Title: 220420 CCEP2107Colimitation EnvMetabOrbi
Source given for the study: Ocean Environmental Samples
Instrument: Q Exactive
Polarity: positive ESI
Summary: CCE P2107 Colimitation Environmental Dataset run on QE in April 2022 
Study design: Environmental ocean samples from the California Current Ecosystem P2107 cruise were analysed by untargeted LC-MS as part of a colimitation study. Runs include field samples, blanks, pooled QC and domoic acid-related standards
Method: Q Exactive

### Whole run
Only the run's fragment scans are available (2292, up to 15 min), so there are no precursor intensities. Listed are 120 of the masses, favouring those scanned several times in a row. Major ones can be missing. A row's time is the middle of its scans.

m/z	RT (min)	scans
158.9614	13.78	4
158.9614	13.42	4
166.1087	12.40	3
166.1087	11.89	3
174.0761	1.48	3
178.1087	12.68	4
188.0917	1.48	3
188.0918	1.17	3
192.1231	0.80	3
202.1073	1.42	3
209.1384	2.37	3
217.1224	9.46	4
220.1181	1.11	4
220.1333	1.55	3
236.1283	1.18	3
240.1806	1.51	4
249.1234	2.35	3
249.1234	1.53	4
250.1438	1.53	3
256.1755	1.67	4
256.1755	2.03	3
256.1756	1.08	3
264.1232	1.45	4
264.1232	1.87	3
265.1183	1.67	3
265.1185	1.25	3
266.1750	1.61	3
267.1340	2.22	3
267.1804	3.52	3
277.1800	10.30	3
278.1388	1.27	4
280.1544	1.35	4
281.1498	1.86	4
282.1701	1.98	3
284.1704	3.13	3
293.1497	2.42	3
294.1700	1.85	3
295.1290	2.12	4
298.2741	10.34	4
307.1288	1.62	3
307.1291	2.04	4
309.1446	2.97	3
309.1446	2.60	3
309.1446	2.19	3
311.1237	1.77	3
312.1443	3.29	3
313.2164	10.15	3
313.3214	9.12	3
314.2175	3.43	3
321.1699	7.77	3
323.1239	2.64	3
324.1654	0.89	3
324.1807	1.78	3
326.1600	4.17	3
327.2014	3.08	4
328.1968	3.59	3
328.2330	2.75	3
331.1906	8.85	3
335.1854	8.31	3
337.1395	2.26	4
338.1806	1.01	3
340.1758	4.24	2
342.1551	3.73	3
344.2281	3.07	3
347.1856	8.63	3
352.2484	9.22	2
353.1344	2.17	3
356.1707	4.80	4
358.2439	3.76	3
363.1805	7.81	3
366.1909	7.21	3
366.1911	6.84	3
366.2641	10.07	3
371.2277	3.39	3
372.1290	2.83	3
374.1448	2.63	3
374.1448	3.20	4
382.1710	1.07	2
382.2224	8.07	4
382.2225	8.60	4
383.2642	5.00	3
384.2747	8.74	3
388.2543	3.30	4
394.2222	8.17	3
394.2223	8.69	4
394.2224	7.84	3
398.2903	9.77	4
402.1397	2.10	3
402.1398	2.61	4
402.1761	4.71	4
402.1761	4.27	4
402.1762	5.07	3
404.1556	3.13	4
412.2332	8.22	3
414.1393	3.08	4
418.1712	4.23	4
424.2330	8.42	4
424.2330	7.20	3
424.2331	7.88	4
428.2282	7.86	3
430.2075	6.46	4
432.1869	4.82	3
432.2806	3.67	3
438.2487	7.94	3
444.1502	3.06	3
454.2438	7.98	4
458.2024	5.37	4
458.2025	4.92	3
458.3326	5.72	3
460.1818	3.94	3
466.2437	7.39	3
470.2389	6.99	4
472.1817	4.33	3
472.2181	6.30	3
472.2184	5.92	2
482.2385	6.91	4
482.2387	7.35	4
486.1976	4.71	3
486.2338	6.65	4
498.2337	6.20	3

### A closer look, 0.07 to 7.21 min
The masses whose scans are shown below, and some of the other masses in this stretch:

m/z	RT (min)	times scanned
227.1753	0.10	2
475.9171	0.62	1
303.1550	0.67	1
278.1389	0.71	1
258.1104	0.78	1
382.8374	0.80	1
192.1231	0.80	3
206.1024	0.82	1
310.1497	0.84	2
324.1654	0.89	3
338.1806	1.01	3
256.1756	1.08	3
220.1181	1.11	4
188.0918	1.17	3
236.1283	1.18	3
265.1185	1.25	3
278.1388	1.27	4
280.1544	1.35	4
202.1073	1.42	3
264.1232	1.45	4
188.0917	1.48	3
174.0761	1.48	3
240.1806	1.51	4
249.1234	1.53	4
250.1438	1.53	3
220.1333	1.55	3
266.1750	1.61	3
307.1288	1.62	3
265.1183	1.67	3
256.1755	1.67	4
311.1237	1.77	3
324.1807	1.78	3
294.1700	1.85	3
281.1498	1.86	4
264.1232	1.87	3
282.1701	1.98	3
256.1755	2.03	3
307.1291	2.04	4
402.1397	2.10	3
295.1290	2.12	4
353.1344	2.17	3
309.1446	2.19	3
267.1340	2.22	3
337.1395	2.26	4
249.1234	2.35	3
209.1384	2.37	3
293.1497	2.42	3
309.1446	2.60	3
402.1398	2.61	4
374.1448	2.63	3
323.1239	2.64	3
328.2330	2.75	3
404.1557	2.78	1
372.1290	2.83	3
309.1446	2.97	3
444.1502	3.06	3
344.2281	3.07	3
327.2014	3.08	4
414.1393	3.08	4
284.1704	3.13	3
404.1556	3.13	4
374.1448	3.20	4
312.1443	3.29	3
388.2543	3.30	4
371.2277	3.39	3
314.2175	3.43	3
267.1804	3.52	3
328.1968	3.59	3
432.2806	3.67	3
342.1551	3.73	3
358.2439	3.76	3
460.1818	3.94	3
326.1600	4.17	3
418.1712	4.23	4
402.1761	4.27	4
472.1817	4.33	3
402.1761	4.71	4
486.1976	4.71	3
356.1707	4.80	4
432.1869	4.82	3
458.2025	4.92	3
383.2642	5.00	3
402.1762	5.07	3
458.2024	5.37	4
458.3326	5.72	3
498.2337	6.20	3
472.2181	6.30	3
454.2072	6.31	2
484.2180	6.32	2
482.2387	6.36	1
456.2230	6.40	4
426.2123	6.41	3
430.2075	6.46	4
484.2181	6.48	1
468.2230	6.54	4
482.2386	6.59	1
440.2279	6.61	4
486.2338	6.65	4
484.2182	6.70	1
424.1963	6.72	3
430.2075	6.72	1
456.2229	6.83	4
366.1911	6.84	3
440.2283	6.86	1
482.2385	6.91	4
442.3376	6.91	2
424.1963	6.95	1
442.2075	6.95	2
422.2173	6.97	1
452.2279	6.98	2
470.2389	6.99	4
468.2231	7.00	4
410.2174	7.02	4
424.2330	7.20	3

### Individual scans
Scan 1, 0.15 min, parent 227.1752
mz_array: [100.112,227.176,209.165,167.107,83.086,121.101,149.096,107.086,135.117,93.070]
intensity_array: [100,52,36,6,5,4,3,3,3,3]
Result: The ion is C12H23N2O2+.

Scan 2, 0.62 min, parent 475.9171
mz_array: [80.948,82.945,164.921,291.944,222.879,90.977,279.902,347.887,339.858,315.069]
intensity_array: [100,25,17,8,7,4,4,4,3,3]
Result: Likely inorganic or metal-containing ion.

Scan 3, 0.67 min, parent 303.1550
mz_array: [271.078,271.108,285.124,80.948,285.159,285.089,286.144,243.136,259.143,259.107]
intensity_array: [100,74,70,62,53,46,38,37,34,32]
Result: Ion formula probably C13H23N2O6+. This ion alone may not settle the call.

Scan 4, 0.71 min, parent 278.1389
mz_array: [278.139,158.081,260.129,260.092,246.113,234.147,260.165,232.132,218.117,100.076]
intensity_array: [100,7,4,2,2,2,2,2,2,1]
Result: Fragment formulas: 260.129 C15H18NO3+, 246.113 C14H16NO3+, 232.132 C14H18NO2+, 158.081 C7H12NO3+. The ion is C15H20NO4+.

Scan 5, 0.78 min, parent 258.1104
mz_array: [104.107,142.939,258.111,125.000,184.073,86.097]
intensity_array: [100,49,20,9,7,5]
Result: Assigned product ions: 184.073 C5H15NO4P+, 125.000 C2H6O4P+, 104.107 C5H14NO+. The ion is C8H21NO6P+.

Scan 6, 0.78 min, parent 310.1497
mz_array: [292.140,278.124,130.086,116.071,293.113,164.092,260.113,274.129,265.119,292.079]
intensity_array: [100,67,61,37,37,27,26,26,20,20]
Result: Assigned product ions: 292.140 C12H22NO7+, 278.124 C11H20NO7+, 130.086 C6H12NO2+, 116.071 C5H10NO2+. The ion is C12H24NO8+.

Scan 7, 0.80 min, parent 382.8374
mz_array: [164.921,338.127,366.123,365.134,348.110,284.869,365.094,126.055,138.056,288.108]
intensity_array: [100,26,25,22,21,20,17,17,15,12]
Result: By mass alone: 138.056 C7H8NO2+, 126.055 C6H8NO2+. No formula scored well. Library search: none.

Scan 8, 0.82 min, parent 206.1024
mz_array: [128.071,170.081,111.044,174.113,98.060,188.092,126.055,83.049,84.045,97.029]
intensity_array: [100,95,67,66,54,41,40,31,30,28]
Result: The ion is C8H16NO5+.

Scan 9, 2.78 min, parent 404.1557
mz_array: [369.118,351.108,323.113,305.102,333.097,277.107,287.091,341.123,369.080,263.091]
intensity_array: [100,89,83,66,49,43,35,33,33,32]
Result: Mass differences fit H2O + NH3 to 369.118. Ranked ion formulas (unconfirmed): C17H26NO10+ 0.78. If right, neutral C17H22O10, [M+NH4]+. Assuming C17H26NO10+: fragment formulas: 369.118 C17H21O9+, 351.108 C17H19O8+, 323.113 C16H19O7+. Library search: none.

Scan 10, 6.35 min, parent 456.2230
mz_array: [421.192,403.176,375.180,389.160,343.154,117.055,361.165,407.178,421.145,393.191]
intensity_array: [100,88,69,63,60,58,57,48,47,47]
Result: Ion C22H34NO9+, likely [M+NH4]+ of C22H30O9; structure open.

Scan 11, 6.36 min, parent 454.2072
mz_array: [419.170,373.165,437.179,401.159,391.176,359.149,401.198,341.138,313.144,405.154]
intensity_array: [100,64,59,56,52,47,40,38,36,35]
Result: Mass differences fit H2O + NH3 to 419.170. Ion C22H32NO9+, likely [M+NH4]+ of C22H28O9; structure open. Class: Prenol lipids.

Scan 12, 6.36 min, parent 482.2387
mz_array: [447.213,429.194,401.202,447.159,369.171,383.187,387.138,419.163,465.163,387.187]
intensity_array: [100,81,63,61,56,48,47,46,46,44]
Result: The ion is C24H36NO9+.

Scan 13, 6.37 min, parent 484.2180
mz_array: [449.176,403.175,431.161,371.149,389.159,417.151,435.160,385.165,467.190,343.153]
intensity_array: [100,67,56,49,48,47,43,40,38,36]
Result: Peaks explained: 403.175 C22H27O7+, 389.159 C21H25O7+, 385.165 C22H25O6+, 371.149 C21H23O6+. The ion is C23H34NO10+.

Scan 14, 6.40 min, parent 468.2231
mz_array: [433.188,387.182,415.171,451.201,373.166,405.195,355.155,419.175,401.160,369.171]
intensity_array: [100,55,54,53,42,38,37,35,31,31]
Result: Assigned product ions: 401.160 C22H25O7+, 387.182 C22H27O6+, 355.155 C21H23O5+. Ion C23H34NO9+, likely [M+NH4]+ of C23H30O9; structure open.

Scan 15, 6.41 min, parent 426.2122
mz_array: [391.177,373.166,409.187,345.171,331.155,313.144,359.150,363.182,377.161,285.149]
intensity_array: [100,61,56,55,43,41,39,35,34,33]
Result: Mass differences fit NH3 to 409.187. Peaks explained: 409.187 C21H29O8+, 373.166 C21H25O6+. Ion C21H32NO8+, likely [M+NH4]+ of C21H28O8; structure open.

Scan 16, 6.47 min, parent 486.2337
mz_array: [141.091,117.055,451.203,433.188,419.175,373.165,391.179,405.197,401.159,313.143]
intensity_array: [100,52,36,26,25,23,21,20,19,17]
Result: Assigned ions: 401.159 C22H25O7+, 373.165 C21H25O6+, 141.091 C8H13O2+, 117.055 C5H9O3+. Ion C23H36NO10+, likely [M+NH4]+ of C23H32O10; structure open.

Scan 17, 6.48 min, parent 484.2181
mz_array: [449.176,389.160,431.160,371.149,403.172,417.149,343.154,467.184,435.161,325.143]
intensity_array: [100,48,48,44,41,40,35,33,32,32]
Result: Assigned ions: 389.160 C21H25O7+, 371.149 C21H23O6+, 343.154 C20H23O5+, 325.143 C20H21O4+. Ion C23H34NO10+, likely [M+NH4]+ of C23H30O10; structure open.

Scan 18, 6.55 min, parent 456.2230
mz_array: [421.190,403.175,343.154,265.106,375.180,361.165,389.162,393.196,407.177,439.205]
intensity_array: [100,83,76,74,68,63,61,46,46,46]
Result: Ion C22H34NO9+, likely [M+NH4]+ of C22H30O9; structure open. This scan alone may not settle the call.

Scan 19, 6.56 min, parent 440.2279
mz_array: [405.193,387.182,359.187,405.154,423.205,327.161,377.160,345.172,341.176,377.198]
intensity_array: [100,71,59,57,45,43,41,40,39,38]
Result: Ion C22H34NO8+, likely [M+NH4]+ of C22H30O8; structure open.

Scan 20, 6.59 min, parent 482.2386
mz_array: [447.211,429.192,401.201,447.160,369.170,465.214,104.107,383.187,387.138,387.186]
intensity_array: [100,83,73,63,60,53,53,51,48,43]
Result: The ion is C24H36NO9+.

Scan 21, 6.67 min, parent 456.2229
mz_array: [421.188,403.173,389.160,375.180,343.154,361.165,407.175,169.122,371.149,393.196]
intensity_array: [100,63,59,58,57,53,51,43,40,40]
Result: Ion C22H34NO9+, likely [M+NH4]+ of C22H30O9; structure open.

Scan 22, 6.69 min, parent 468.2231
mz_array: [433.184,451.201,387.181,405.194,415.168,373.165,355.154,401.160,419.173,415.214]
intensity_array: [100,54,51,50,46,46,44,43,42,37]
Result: Ion C23H34NO9+, likely [M+NH4]+ of C23H30O9; structure open.

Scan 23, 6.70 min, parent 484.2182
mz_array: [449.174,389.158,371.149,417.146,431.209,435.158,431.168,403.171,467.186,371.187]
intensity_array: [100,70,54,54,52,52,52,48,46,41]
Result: The ion is C23H34NO10+. This scan alone may not settle the call.

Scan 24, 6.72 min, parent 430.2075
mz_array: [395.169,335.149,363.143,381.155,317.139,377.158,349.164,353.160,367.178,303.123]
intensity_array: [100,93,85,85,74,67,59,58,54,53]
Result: Fragment formulas: 381.155 C19H25O8+, 363.143 C19H23O7+, 335.149 C18H23O6+, 317.139 C18H21O5+. Ion C20H32NO9+, likely [M+NH4]+ of C20H28O9; structure open.

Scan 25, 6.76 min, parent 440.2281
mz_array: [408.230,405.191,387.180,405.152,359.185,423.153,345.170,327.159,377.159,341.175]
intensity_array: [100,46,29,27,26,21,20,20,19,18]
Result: Mass differences fit H2O + NH3 to 405.191. Ion C22H34NO8+, likely [M+NH4]+ of C22H30O8; structure open.

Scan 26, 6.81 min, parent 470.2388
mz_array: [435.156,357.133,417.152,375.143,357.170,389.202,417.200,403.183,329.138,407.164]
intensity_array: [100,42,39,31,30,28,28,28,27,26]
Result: The ion is C23H36NO9+.

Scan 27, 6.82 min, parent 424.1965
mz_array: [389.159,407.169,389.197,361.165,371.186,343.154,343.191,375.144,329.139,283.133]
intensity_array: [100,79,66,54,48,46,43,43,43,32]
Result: Mass differences fit NH3 to 407.169, H2O + NH3 to 389.159. Ion C21H30NO8+, likely [M+NH4]+ of C21H26O8; structure open.

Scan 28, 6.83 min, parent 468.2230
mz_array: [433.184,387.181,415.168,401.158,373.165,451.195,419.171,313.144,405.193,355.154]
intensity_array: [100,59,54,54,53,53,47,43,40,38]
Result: Peaks explained: 419.171 C22H27O8+, 387.181 C22H27O6+, 373.165 C21H25O6+, 355.154 C21H23O5+. Ion C23H34NO9+, likely [M+NH4]+ of C23H30O9; structure open.

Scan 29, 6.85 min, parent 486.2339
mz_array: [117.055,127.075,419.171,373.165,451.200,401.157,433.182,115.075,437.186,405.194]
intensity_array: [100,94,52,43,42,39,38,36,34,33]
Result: Assigned product ions: 419.171 C22H27O8+, 373.165 C21H25O6+, 127.075 C7H11O2+, 117.055 C5H9O3+, 115.075 C6H11O2+. Ion formula probably C23H36NO10+.

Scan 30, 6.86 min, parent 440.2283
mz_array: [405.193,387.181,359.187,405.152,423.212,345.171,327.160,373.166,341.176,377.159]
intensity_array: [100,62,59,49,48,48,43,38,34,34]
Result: Mass differences fit H2O + NH3 to 405.193. Peaks explained: 387.181 C22H27O6+, 359.187 C21H27O5+, 345.171 C20H25O5+, 327.160 C20H23O4+. Ion C22H34NO8+, likely [M+NH4]+ of C22H30O8; structure open.

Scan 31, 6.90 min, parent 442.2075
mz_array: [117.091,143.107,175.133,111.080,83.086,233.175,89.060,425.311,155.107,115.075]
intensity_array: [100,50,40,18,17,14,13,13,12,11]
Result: Ion C21H32NO9+, likely [M+NH4]+ of C21H28O9; structure open. This scan alone may not settle the call.

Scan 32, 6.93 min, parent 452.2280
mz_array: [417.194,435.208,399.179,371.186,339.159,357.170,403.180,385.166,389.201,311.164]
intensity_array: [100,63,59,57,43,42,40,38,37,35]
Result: Ion C23H34NO8+, likely [M+NH4]+ of C23H30O8; structure open.

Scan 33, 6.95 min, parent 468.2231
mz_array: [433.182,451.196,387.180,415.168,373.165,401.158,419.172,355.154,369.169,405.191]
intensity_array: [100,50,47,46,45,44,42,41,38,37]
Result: Mass differences fit NH3 to 451.196. Ion C23H34NO9+, likely [M+NH4]+ of C23H30O9; structure open.

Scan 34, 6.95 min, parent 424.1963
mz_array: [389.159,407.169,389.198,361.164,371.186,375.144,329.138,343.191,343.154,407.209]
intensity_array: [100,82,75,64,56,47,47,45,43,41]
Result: Mass differences fit NH3 to 407.169, H2O + NH3 to 389.159. Ion C21H30NO8+, likely [M+NH4]+ of C21H26O8; structure open.

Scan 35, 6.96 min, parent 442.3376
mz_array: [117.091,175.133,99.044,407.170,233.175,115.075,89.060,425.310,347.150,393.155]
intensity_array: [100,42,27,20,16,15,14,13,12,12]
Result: Mass differences fit NH3 to 425.310. Likely PPG (7), CC(O)COC(C)COC(C)COC(C)COC(C)COC(C)COC(C)CO or a close isomer (C21H44O8, [M+NH4]+).
Structure candidates for C21H44O8 [M+NH4]+, most likely first: PPG (7), CC(O)COC(C)COC(C)COC(C)COC(C)COC(C)COC(C)CO, p=0.10 | not listed, p=0.90

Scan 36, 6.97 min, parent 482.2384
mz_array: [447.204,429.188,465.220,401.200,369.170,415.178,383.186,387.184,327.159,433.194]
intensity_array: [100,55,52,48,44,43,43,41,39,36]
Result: Peaks explained: 383.186 C23H27O5+, 369.170 C22H25O5+. Ion C24H36NO9+, likely [M+NH4]+ of C24H32O9; structure open.

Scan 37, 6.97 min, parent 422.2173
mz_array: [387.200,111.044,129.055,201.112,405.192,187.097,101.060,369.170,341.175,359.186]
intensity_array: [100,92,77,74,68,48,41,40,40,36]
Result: Mass differences fit NH3 to 405.192. Peaks explained: 129.055 C6H9O3+, 111.044 C6H7O2+. Ion C22H32NO7+, likely [M+NH4]+ of C22H28O7; structure open.

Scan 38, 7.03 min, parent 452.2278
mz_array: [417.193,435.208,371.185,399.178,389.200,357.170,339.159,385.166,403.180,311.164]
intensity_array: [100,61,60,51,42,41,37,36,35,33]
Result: Ion C23H34NO8+, likely [M+NH4]+ of C23H30O8; structure open.

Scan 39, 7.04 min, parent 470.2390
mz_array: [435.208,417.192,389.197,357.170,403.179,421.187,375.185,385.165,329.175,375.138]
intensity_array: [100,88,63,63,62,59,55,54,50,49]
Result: Fragments: 417.192 C23H29O7+, 389.197 C22H29O6+, 357.170 C21H25O5+. The ion is C23H36NO9+.

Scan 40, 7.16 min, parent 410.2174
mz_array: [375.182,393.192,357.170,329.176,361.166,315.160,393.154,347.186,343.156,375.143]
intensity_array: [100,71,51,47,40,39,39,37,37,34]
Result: Ion C21H32NO7+, likely [M+NH4]+ of C21H28O7; structure open.

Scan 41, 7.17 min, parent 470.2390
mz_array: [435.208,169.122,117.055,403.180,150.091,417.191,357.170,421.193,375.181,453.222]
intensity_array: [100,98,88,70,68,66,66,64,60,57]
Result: Peaks explained: 169.122 C10H17O2+, 150.091 C9H12NO+, 117.055 C5H9O3+. Ion formula probably C23H36NO9+.

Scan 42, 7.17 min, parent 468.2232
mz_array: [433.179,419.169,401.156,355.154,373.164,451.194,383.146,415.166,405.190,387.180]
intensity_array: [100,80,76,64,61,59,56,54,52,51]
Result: Ion C23H34NO9+, likely [M+NH4]+ of C23H30O9; structure open.

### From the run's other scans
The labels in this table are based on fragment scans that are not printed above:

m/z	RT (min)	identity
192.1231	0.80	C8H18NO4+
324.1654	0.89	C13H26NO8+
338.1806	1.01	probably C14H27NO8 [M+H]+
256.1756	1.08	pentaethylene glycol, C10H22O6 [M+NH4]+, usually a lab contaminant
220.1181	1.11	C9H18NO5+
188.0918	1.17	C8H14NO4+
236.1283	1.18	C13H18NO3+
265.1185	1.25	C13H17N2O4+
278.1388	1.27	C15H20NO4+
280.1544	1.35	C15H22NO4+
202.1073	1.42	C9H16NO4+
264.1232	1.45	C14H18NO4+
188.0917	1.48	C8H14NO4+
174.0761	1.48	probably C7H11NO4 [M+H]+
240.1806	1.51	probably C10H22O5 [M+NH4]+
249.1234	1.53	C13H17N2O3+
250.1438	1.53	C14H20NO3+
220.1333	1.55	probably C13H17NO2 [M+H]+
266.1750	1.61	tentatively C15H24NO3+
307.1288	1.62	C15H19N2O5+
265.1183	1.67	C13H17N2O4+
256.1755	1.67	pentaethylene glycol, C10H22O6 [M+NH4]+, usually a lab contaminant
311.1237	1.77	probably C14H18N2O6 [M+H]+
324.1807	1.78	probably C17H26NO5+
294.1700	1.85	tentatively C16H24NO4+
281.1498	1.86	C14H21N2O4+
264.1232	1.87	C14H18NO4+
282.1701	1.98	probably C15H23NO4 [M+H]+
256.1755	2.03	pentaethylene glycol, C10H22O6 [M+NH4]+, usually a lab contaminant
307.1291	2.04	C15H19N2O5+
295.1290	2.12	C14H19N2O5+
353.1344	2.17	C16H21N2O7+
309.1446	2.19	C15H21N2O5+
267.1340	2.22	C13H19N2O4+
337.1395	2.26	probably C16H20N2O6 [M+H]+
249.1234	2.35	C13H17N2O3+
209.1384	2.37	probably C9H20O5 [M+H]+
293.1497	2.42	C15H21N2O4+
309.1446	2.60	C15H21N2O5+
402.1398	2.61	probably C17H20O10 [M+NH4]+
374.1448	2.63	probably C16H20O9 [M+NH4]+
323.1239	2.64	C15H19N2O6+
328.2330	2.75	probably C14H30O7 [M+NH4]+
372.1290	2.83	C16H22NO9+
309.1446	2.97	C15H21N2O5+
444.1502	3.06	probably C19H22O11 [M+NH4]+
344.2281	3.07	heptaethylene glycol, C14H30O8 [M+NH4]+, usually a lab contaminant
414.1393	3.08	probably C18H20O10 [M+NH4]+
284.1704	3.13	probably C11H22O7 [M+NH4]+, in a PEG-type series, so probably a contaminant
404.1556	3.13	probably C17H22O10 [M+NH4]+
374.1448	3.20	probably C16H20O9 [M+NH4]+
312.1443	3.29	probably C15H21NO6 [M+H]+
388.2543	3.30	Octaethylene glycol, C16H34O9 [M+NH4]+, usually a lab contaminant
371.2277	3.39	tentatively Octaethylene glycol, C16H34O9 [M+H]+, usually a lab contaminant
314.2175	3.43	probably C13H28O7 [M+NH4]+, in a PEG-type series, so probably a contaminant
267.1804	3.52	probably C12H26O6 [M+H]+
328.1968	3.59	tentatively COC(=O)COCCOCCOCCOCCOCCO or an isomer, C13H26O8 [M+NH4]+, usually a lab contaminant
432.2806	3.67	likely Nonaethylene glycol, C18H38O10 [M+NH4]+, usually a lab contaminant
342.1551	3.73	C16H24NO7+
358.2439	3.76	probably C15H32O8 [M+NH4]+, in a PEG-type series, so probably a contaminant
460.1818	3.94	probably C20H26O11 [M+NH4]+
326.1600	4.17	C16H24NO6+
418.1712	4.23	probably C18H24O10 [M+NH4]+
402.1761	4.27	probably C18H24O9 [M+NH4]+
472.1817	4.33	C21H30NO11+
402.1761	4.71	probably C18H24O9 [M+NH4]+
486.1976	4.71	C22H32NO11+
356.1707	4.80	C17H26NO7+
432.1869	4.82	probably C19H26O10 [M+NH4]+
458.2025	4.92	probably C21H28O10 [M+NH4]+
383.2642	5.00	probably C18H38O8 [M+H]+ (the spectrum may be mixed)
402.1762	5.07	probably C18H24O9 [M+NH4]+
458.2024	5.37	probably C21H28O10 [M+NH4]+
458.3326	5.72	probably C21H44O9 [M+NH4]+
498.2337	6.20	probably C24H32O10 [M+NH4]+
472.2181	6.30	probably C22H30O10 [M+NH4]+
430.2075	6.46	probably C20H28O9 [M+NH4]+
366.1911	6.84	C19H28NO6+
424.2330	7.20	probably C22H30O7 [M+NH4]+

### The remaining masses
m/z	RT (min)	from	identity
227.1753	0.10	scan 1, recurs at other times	C12H23N2O2+ (perhaps background, or a peak's tail)
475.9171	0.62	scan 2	probably an inorganic or metal-containing ion
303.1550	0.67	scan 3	tentatively C13H23N2O6+
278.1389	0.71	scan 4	C15H20NO4+
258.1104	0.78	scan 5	C8H21NO6P+
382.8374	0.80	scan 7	unknown
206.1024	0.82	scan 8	C8H16NO5+
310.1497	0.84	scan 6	C12H24NO8+
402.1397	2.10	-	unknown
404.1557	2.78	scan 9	unknown
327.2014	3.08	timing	probably [M+H]+ of the molecule that gives 344.2281 (heptaethylene glycol), usually a lab contaminant
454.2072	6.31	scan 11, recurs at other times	probably C22H28O9 [M+NH4]+ (perhaps background, or a peak's tail)
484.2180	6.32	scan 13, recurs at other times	C23H34NO10+ (perhaps background, or a peak's tail)
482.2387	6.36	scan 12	probably C24H36NO9+
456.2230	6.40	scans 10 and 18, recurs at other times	probably C22H30O9 [M+NH4]+ (perhaps background, or a peak's tail)
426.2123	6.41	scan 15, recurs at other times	probably C21H28O8 [M+NH4]+ (perhaps background, or a peak's tail)
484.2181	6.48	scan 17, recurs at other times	probably C23H30O10 [M+NH4]+ (perhaps background, or a peak's tail)
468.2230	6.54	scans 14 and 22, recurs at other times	probably C23H30O9 [M+NH4]+ (perhaps background, or a peak's tail)
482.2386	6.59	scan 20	probably C24H36NO9+
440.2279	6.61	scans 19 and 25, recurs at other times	probably C22H30O8 [M+NH4]+ (perhaps background, or a peak's tail)
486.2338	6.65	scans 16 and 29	probably C23H32O10 [M+NH4]+
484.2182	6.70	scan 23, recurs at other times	probably C23H34NO10+ (perhaps background, or a peak's tail)
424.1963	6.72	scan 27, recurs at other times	probably C21H26O8 [M+NH4]+ (perhaps background, or a peak's tail)
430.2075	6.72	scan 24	probably C20H28O9 [M+NH4]+
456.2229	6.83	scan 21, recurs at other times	probably C22H30O9 [M+NH4]+ (perhaps background, or a peak's tail)
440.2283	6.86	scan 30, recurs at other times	probably C22H30O8 [M+NH4]+ (perhaps background, or a peak's tail)
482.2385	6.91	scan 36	probably C24H32O9 [M+NH4]+
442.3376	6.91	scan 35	likely PPG (7) or an isomer, C21H44O8 [M+NH4]+, usually a lab contaminant
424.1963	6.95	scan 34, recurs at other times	probably C21H26O8 [M+NH4]+ (perhaps background, or a peak's tail)
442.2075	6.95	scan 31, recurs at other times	probably C21H28O9 [M+NH4]+ (perhaps background, or a peak's tail)
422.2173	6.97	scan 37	probably C22H28O7 [M+NH4]+
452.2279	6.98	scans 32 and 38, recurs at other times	probably C23H30O8 [M+NH4]+ (perhaps background, or a peak's tail)
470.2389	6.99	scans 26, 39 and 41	probably C23H36NO9+
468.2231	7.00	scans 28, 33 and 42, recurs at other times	probably C23H30O9 [M+NH4]+ (perhaps background, or a peak's tail)
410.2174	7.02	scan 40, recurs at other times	probably C21H28O7 [M+NH4]+ (perhaps background, or a peak's tail)

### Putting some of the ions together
- At 3.07 min, 2 masses probably come from one molecule, heptaethylene glycol (C14H30O8), usually a lab contaminant: 344.2281 [M+NH4]+ and 327.2014 [M+H]+.